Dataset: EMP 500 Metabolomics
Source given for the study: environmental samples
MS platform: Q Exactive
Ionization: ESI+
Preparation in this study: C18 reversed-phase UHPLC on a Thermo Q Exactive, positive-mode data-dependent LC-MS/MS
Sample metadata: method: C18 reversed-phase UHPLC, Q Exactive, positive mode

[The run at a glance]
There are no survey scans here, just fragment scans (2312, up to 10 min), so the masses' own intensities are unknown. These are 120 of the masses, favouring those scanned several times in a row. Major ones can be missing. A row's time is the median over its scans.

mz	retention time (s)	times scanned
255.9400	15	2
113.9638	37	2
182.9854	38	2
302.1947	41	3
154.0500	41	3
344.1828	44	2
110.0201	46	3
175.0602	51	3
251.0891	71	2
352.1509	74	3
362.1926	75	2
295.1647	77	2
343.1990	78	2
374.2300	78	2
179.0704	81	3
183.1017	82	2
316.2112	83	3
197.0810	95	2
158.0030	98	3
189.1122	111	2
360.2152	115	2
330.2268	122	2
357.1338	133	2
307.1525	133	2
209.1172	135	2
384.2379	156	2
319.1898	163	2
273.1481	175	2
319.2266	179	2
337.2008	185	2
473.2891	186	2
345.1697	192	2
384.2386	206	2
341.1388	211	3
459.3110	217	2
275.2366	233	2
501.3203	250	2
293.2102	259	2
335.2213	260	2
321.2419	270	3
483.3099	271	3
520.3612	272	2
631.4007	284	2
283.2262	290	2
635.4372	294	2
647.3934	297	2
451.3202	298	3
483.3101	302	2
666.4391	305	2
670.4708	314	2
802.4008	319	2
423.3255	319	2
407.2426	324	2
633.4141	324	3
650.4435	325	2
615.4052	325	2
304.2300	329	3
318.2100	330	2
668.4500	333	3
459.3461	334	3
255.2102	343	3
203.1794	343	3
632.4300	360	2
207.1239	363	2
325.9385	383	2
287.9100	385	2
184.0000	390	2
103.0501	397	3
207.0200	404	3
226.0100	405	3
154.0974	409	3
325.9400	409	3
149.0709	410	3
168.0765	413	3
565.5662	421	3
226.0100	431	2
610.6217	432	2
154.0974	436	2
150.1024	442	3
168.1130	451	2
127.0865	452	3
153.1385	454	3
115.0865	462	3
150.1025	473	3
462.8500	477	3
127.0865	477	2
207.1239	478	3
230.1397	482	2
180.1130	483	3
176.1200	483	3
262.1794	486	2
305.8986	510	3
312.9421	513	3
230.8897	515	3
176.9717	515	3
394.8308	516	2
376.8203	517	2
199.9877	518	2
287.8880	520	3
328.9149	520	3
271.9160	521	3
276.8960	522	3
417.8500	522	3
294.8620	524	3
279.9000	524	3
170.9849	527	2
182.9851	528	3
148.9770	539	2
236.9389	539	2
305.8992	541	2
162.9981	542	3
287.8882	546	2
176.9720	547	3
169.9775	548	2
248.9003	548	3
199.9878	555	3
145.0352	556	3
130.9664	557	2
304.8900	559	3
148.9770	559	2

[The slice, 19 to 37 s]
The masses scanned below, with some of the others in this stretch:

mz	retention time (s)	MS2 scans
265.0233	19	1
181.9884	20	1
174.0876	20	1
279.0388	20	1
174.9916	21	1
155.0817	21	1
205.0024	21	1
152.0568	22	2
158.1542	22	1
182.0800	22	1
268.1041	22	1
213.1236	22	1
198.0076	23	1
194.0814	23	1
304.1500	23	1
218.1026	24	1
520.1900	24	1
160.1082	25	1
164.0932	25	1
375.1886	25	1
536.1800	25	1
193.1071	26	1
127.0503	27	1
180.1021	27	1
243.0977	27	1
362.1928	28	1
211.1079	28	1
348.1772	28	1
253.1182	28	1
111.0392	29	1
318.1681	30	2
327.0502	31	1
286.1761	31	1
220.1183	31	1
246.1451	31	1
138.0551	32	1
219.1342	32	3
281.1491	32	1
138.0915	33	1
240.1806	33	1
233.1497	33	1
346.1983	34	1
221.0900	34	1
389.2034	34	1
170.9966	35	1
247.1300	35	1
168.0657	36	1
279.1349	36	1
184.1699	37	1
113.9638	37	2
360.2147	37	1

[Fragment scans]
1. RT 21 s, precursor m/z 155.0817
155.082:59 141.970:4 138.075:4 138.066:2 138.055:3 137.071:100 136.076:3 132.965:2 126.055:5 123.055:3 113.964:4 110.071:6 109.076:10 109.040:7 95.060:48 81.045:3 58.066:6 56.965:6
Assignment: C7H11N2O2+; most likely C7H10N2O2 as [M+H]+. No structure assigned.
Ranked candidates for C7H10N2O2 [M+H]+:
  13% 3-(1-methylimidazol-4-yl)propanoic acid, Cn1cnc(CCC(=O)O)c1
  87% something else
Assigned peaks:
  155.082 C7H11N2O2+ precursor
  137.071 C7H9N2O+ (H2O lost)
  126.055 C6H8NO2+ (CH3N lost)
  109.076 C6H9N2+ (CH2O2 lost)
  109.040 C5H5N2O+ (C2H6O lost)
  95.060 C5H7N2+ (C2H4O2 lost)
  58.066 C3H8N+ (C4H3NO2 lost)

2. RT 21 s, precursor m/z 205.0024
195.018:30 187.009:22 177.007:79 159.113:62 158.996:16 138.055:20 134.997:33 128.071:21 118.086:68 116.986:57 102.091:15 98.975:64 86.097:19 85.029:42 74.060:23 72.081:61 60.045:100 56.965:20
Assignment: Neutral losses: CO to 177.007, CH2O2 to 158.996. Low-mass fragments fit 85.029 C4H5O2+. No confident formula. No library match.

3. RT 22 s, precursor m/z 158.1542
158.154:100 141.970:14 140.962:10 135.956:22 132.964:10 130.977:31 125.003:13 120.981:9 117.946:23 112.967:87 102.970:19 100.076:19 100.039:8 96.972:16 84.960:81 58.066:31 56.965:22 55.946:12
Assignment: Tentative composition C9H20NO+. Much of the strong signal is not assigned to this ion.

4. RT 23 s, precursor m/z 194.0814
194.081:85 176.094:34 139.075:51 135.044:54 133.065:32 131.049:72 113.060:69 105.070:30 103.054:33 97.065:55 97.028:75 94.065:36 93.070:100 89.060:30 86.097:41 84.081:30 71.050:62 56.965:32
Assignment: Tentative composition C10H12NO3+.
Assigned peaks:
  194.081 C10H12NO3+ precursor
  139.075 C8H11O2+ (C2HNO lost)
  135.044 C8H7O2+ (C2H5NO lost)
  133.065 C9H9O+ (CH3NO2 lost)
  131.049 C9H7O+ (CH5NO2 lost)
  113.060 C6H9O2+ (C4H3NO lost)
  105.070 C8H9+ (C2H3NO3 lost)
  103.054 C8H7+ (C2H5NO3 lost)
  97.065 C6H9O+ (C4H3NO2 lost)
  97.028 C5H5O2+ (C5H7NO lost)
  94.065 C6H8N+
  93.070 C7H9+
  89.060 C4H9O2+
  71.050 C4H7O+

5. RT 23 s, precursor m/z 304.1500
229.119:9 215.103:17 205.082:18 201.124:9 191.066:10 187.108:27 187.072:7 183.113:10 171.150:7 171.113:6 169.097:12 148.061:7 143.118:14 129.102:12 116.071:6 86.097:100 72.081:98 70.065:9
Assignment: C12H22N3O6+; most likely C12H21N3O6 as [M+H]+. No structure assigned.
Ranked candidates for C12H21N3O6 [M+H]+:
  10% Val-Ala-Asp, CC(NC(=O)C(N)C(C)C)C(=O)NC(CC(=O)O)C(=O)O
  4% Gly-Ile-Asp, CCC(C)C(NC(=O)CN)C(=O)NC(CC(=O)O)C(=O)O
  86% something else
Assigned peaks:
  229.119 C10H17N2O4+ (C2H5NO2 lost)
  215.103 C9H15N2O4+ (C3H7NO2 lost)
  205.082 C7H13N2O5+ (C5H9NO lost)
  201.124 C9H17N2O3+
  191.066 C6H11N2O5+
  187.108 C8H15N2O3+
  187.072 C7H11N2O4+
  183.113 C9H15N2O2+
  171.150 C9H19N2O+
  171.113 C8H15N2O2+
  169.097 C8H13N2O2+
  148.061 C5H10NO4+
  143.118 C7H15N2O+
  129.102 C6H13N2O+
  116.071 C5H10NO2+
  86.097 C5H12N+
  72.081 C4H10N+
  70.065 C4H8N+

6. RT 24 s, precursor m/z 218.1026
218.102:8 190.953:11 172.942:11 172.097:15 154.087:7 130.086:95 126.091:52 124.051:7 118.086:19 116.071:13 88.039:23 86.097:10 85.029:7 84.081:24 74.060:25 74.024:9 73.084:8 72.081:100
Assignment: Tentatively 2-(butanoylamino)pentanedioic acid, CCCC(=O)NC(CCC(=O)O)C(=O)O or a related isomer (C9H15NO5, [M+H]+).
Assigned peaks:
  218.102 C9H16NO5+ precursor
  172.097 C8H14NO3+ (CH2O2 lost)
  154.087 C8H12NO2+ (CH2O2 + H2O lost)
  130.086 C6H12NO2+ (C3H4O3 lost)
  126.091 C7H12NO+ (C2H4O4 lost)
  118.086 C5H12NO2+
  116.071 C5H10NO2+
  88.039 C3H6NO2+
  86.097 C5H12N+
  85.029 C4H5O2+
  84.081 C5H10N+
  74.060 C3H8NO+
  74.024 C2H4NO2+
  72.081 C4H10N+

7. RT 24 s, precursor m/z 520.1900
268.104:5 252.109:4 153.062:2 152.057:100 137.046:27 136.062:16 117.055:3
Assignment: No confident formula. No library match.

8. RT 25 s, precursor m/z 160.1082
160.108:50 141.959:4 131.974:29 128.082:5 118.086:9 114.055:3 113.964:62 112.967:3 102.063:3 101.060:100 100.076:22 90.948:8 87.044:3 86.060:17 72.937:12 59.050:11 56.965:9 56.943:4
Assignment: C6H14N3O2+; most likely C6H13N3O2 as [M+H]+. No structure assigned. Likely class: Carboxylic acids and derivatives.
Ranked candidates for C6H13N3O2 [M+H]+:
  35% Guanidinobutyric acid methyl ester, COC(=O)CCCNC(=N)N
  65% something else
Assigned peaks:
  160.108 C6H14N3O2+ precursor
  128.082 C5H10N3O+ (CH4O lost)
  118.086 C5H12NO2+ (CH2N2 lost)
  101.060 C5H9O2+ (CH5N3 lost)
  100.076 C5H10NO+ (CH4N2O lost)
  86.060 C4H8NO+ (C2H6N2O lost)
  59.050 C3H7O+

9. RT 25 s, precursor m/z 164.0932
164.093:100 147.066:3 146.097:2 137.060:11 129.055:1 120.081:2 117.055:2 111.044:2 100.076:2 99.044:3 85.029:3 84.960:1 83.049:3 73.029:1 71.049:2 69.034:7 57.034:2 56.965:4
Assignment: Tentative composition C7H10N5+.

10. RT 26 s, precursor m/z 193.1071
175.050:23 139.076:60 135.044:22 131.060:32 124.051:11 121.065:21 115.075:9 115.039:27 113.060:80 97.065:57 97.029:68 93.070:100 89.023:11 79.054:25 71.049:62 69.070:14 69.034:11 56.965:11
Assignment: C8H17O5+; most likely C8H16O5 as [M+H]+. No structure assigned.
Ranked candidates for C8H16O5 [M+H]+:
  19% 3,5,7-trihydroxyoctanoic acid, CC(O)CC(O)CC(O)CC(=O)O (in silico)
  81% something else
Assigned peaks:
  139.076 C8H11O2+ (3 H2O lost)
  121.065 C8H9O+
  115.075 C6H11O2+ (C2H6O3 lost)
  115.039 C5H7O3+
  113.060 C6H9O2+
  97.065 C6H9O+
  97.029 C5H5O2+
  93.070 C7H9+
  89.023 C3H5O3+
  79.054 C6H7+
  71.049 C4H7O+
  69.070 C5H9+
  69.034 C4H5O+

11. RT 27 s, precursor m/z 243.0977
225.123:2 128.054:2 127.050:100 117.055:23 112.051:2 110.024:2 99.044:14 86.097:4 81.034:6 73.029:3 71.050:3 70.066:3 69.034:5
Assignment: Thymidine, C10H14N2O5, [M+H]+, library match (level 2). SMILES Cc1cn(C2CC(O)C(CO)O2)c(=O)[nH]c1=O. (Nucleosides, nucleotides, and analogues / Pyrimidine nucleosides).
Assigned peaks:
  127.050 C5H7N2O2+
  117.055 C5H9O3+
  110.024 C5H4NO2+
  99.044 C5H7O2+
  81.034 C5H5O+
  73.029 C3H5O2+
  71.050 C4H7O+
  69.034 C4H5O+

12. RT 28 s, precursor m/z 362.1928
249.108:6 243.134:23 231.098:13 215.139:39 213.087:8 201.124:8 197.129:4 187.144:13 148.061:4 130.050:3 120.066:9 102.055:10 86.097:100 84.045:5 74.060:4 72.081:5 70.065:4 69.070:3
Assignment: C15H28N3O7+; most likely C15H27N3O7 as [M+H]+. No structure assigned. Likely class: Polypeptides.
Ranked candidates for C15H27N3O7 [M+H]+:
  9% Leu-Glu-Thr, CC(C)CC(N)C(=O)NC(CCC(=O)O)C(=O)NC(C(=O)O)C(C)O
  5% Ile-Glu-Thr, CCC(C)C(N)C(=O)NC(CCC(=O)O)C(=O)NC(C(=O)O)C(C)O
  4% Leu-Thr-Glu, CC(C)CC(N)C(=O)NC(C(=O)NC(CCC(=O)O)C(=O)O)C(C)O
  82% something else
Assigned peaks:
  249.108 C9H17N2O6+
  243.134 C11H19N2O4+
  231.098 C9H15N2O5+
  215.139 C10H19N2O3+
  213.087 C9H13N2O4+
  201.124 C9H17N2O3+
  197.129 C10H17N2O2+
  187.144 C9H19N2O2+
  148.061 C5H10NO4+
  120.066 C4H10NO3+
  102.055 C4H8NO2+
  86.097 C5H12N+
  84.045 C4H6NO+
  74.060 C3H8NO+
  72.081 C4H10N+

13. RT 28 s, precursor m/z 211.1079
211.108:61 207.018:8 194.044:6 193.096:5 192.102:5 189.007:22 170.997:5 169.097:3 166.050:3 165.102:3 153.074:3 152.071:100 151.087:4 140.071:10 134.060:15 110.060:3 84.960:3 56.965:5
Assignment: Tentative composition C10H15N2O3+.
Ranked candidates for C10H14N2O3 [M+H]+:
  53% CC(=O)NCc1c(CO)cnc(C)c1O
  47% something else
Assigned peaks:
  211.108 C10H15N2O3+ precursor
  152.071 C8H10NO2+ (C2H5NO lost)
  151.087 C8H11N2O+ (C2H4O2 lost)
  140.071 C7H10NO2+ (C3H5NO lost)
  134.060 C8H8NO+ (C2H7NO2 lost)

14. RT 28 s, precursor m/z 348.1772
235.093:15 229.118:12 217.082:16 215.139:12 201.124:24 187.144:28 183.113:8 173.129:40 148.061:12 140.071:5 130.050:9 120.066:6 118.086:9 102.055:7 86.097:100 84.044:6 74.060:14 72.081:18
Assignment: C14H26N3O7+; most likely C14H25N3O7 as [M+H]+. No structure assigned. Likely class: Polypeptides.
Ranked candidates for C14H25N3O7 [M+H]+:
  14% Leu-Ser-Glu, CC(C)CC(N)C(=O)NC(CO)C(=O)NC(CCC(=O)O)C(=O)O
  86% something else
Assigned peaks:
  235.093 C8H15N2O6+
  229.118 C10H17N2O4+
  217.082 C8H13N2O5+
  215.139 C10H19N2O3+
  201.124 C9H17N2O3+
  187.144 C9H19N2O2+
  183.113 C9H15N2O2+
  173.129 C8H17N2O2+
  148.061 C5H10NO4+
  140.071 C7H10NO2+
  130.050 C5H8NO3+
  120.066 C4H10NO3+
  118.086 C5H12NO2+
  102.055 C4H8NO2+
  86.097 C5H12N+
  84.044 C4H6NO+
  74.060 C3H8NO+
  72.081 C4H10N+

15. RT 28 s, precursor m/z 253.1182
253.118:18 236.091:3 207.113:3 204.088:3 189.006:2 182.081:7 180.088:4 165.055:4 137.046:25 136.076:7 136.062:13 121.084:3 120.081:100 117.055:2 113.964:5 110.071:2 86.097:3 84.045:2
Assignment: Tentatively H-Phe-Ser-OH, NC(Cc1ccccc1)C(=O)NC(CO)C(=O)O or a related isomer (C12H16N2O4, [M+H]+). Likely class: Carboxylic acids and derivatives.
Ranked candidates for C12H16N2O4 [M+H]+:
  40% H-Phe-Ser-OH, NC(Cc1ccccc1)C(=O)NC(CO)C(=O)O
  7% CC(N)C(=O)NC(Cc1ccc(O)cc1)C(=O)O
  53% something else
Assigned peaks:
  253.118 C12H17N2O4+ precursor
  182.081 C9H12NO3+ (C3H5NO lost)
  165.055 C9H9O3+ (C3H8N2O lost)
  136.076 C8H10NO+
  120.081 C8H10N+

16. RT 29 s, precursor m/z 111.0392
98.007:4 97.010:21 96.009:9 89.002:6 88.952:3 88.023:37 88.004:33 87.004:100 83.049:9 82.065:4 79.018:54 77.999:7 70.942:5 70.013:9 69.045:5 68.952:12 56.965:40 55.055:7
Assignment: No confident formula. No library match.

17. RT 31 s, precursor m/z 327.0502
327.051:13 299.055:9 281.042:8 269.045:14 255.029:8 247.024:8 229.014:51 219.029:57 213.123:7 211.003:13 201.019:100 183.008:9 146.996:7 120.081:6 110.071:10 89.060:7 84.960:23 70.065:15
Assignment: Likely metal adduct ion.

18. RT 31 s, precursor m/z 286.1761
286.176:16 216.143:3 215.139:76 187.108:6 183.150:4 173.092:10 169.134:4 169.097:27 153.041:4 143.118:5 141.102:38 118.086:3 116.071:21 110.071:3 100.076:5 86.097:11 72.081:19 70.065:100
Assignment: Tentatively Ala-Pro-Val, CC(N)C(=O)N1CCCC1C(=O)NC(C(=O)O)C(C)C or a related isomer (C13H23N3O4, [M+H]+).
Assigned peaks:
  286.176 C13H24N3O4+ precursor
  215.139 C10H19N2O3+ (C3H5NO lost)
  187.108 C8H15N2O3+ (C5H9NO lost)
  173.092 C7H13N2O3+
  169.134 C9H17N2O+
  169.097 C8H13N2O2+
  143.118 C7H15N2O+
  141.102 C7H13N2O+
  116.071 C5H10NO2+
  100.076 C5H10NO+
  86.097 C5H12N+
  72.081 C4H10N+
  70.065 C4H8N+

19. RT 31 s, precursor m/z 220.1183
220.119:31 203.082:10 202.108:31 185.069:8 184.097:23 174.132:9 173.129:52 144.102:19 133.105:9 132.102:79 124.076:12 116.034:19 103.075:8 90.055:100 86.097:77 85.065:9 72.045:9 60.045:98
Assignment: Likely pantothenic acid, CC(C)(CO)C(O)C(=O)NCCC(=O)O (C9H17NO5, [M+H]+).
Ranked candidates for C9H17NO5 [M+H]+:
  82% pantothenic acid, CC(C)(CO)C(O)C(=O)NCCC(=O)O
  18% something else
Assigned peaks:
  220.119 C9H18NO5+ precursor
  202.108 C9H16NO4+ (H2O lost)
  184.097 C9H14NO3+ (2 H2O lost)
  144.102 C7H14NO2+ (C2H4O3 lost)
  132.102 C6H14NO2+ (C3H4O3 lost)
  124.076 C7H10NO+
  116.034 C4H6NO3+
  103.075 C5H11O2+
  90.055 C3H8NO2+
  86.097 C5H12N+
  85.065 C5H9O+
  72.045 C3H6NO+
  60.045 C2H6NO+

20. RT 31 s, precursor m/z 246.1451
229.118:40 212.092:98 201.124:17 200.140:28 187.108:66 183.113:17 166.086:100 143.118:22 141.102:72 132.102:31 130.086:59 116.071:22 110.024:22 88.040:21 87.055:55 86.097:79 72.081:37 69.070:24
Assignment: C10H20N3O4+; most likely C10H19N3O4 as [M+H]+. No structure assigned.
Ranked candidates for C10H19N3O4 [M+H]+:
  18% Asparaginyl-Isoleucine, CCC(C)C(NC(=O)C(N)CC(N)=O)C(=O)O
  4% Asn-Leu, CC(C)CC(NC(=O)C(N)CC(N)=O)C(=O)O
  78% something else
Assigned peaks:
  229.118 C10H17N2O4+ (NH3 lost)
  201.124 C9H17N2O3+ (CH3NO lost)
  200.140 C9H18N3O2+ (CH2O2 lost)
  187.108 C8H15N2O3+ (C2H5NO lost)
  183.113 C9H15N2O2+ (CH5NO2 lost)
  166.086 C9H12NO2+
  143.118 C7H15N2O+
  141.102 C7H13N2O+
  132.102 C6H14NO2+
  130.086 C6H12NO2+
  116.071 C5H10NO2+
  110.024 C5H4NO2+
  88.040 C3H6NO2+
  87.055 C3H7N2O+
  86.097 C5H12N+
  72.081 C4H10N+
  69.070 C5H9+

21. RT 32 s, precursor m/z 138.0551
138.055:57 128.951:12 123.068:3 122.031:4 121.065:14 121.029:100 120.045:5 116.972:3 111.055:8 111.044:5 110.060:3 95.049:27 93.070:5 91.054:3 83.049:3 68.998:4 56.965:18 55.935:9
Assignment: The ion is C7H8NO2+.
Assigned peaks:
  138.055 C7H8NO2+ precursor
  121.029 C7H5O2+ (NH3 lost)
  120.045 C7H6NO+ (H2O lost)
  111.044 C6H7O2+ (HCN lost)
  95.049 C6H7O+ (HNCO lost)

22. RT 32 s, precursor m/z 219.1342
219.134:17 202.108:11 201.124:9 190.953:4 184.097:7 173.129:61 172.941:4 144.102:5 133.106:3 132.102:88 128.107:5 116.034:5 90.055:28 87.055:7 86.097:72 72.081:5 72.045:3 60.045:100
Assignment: Serylleucine, C9H18N2O4, [M+H]+, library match (level 2). SMILES NC(CO)C(=O)NC(CC(C)C)C(=O)O Regioisomers cannot be ruled out by MS2. Compound class: Organic acids and derivatives > Carboxylic acids and derivatives.
Assigned peaks:
  219.134 C9H19N2O4+ precursor
  202.108 C9H16NO4+ (NH3 lost)
  201.124 C9H17N2O3+ (H2O lost)
  184.097 C9H14NO3+ (H2O + NH3 lost)
  173.129 C8H17N2O2+ (CH2O2 lost)
  132.102 C6H14NO2+ (C3H5NO2 lost)
  128.107 C7H14NO+ (C2H5NO3 lost)
  90.055 C3H8NO2+
  87.055 C3H7N2O+
  86.097 C5H12N+
  72.081 C4H10N+
  60.045 C2H6NO+

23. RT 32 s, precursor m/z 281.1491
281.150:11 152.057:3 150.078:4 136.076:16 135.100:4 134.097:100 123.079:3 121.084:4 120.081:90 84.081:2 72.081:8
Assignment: C14H21N2O4+; most likely C14H20N2O4 as [M+H]+. No structure assigned. Likely class: Carboxylic acids and derivatives.
Ranked candidates for C14H20N2O4 [M+H]+:
  11% Val-Tyr, CC(C)C(N)C(=O)NC(Cc1ccc(O)cc1)C(=O)O
  89% something else
Assigned peaks:
  281.150 C14H21N2O4+ precursor
  136.076 C8H10NO+
  134.097 C9H12N+
  120.081 C8H10N+
  72.081 C4H10N+

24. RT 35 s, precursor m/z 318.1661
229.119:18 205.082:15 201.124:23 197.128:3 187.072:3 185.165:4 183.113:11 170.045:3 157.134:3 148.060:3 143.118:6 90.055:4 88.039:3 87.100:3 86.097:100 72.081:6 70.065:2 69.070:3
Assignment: C13H24N3O6+; most likely C13H23N3O6 as [M+H]+. No structure assigned. Likely class: Polypeptides.
Ranked candidates for C13H23N3O6 [M+H]+:
  43% Ile-Asp-Ala, CCC(C)C(N)C(=O)NC(CC(=O)O)C(=O)NC(C)C(=O)O
  9% Leu-Asp-Ala, CC(C)CC(N)C(=O)NC(CC(=O)O)C(=O)NC(C)C(=O)O
  48% something else
Assigned peaks:
  229.119 C10H17N2O4+ (C3H7NO2 lost)
  205.082 C7H13N2O5+
  201.124 C9H17N2O3+
  185.165 C10H21N2O+
  183.113 C9H15N2O2+
  143.118 C7H15N2O+
  86.097 C5H12N+
  72.081 C4H10N+

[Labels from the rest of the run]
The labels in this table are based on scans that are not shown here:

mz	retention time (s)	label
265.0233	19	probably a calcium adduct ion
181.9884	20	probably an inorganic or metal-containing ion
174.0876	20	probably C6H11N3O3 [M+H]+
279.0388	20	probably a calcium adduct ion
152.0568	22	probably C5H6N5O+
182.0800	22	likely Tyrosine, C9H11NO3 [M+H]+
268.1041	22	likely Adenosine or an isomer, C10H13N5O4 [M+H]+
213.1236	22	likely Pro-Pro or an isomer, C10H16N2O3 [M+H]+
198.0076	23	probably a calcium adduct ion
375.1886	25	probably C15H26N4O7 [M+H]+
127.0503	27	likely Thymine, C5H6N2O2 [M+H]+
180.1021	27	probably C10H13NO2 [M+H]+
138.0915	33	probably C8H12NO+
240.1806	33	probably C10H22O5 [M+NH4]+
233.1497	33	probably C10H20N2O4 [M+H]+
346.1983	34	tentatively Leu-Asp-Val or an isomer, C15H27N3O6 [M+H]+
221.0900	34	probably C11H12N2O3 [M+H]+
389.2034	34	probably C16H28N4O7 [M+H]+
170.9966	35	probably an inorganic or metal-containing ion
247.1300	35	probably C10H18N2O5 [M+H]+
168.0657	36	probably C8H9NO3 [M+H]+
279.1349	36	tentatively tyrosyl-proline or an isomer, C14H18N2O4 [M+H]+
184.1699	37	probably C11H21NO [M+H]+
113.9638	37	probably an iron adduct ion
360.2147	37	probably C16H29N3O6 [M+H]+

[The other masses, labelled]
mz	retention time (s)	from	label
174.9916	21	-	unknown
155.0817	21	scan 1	probably C7H10N2O2 [M+H]+
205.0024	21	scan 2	unknown
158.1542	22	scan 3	tentatively C9H20NO+ (the spectrum may be mixed)
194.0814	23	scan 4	tentatively C10H12NO3+
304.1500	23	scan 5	probably C12H21N3O6 [M+H]+
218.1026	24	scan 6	tentatively 2-(butanoylamino)pentanedioic acid or an isomer, C9H15NO5 [M+H]+
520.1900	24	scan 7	unknown
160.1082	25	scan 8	probably C6H13N3O2 [M+H]+
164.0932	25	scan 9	tentatively C7H10N5+
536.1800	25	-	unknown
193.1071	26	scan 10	probably C8H16O5 [M+H]+
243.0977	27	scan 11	putatively Thymidine, C10H14N2O5 [M+H]+
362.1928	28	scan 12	probably C15H27N3O7 [M+H]+
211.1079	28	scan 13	tentatively C10H15N2O3+
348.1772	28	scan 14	probably C14H25N3O7 [M+H]+
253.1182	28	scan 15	tentatively H-Phe-Ser-OH or an isomer, C12H16N2O4 [M+H]+
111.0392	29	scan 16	unknown
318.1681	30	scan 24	probably C13H23N3O6 [M+H]+
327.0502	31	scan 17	probably a metal adduct ion
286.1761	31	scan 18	tentatively Ala-Pro-Val or an isomer, C13H23N3O4 [M+H]+
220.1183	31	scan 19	likely pantothenic acid, C9H17NO5 [M+H]+
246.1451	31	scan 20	probably C10H19N3O4 [M+H]+
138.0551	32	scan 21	C7H8NO2+
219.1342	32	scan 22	putatively Serylleucine or an isomer, C9H18N2O4 [M+H]+
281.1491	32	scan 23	probably C14H20N2O4 [M+H]+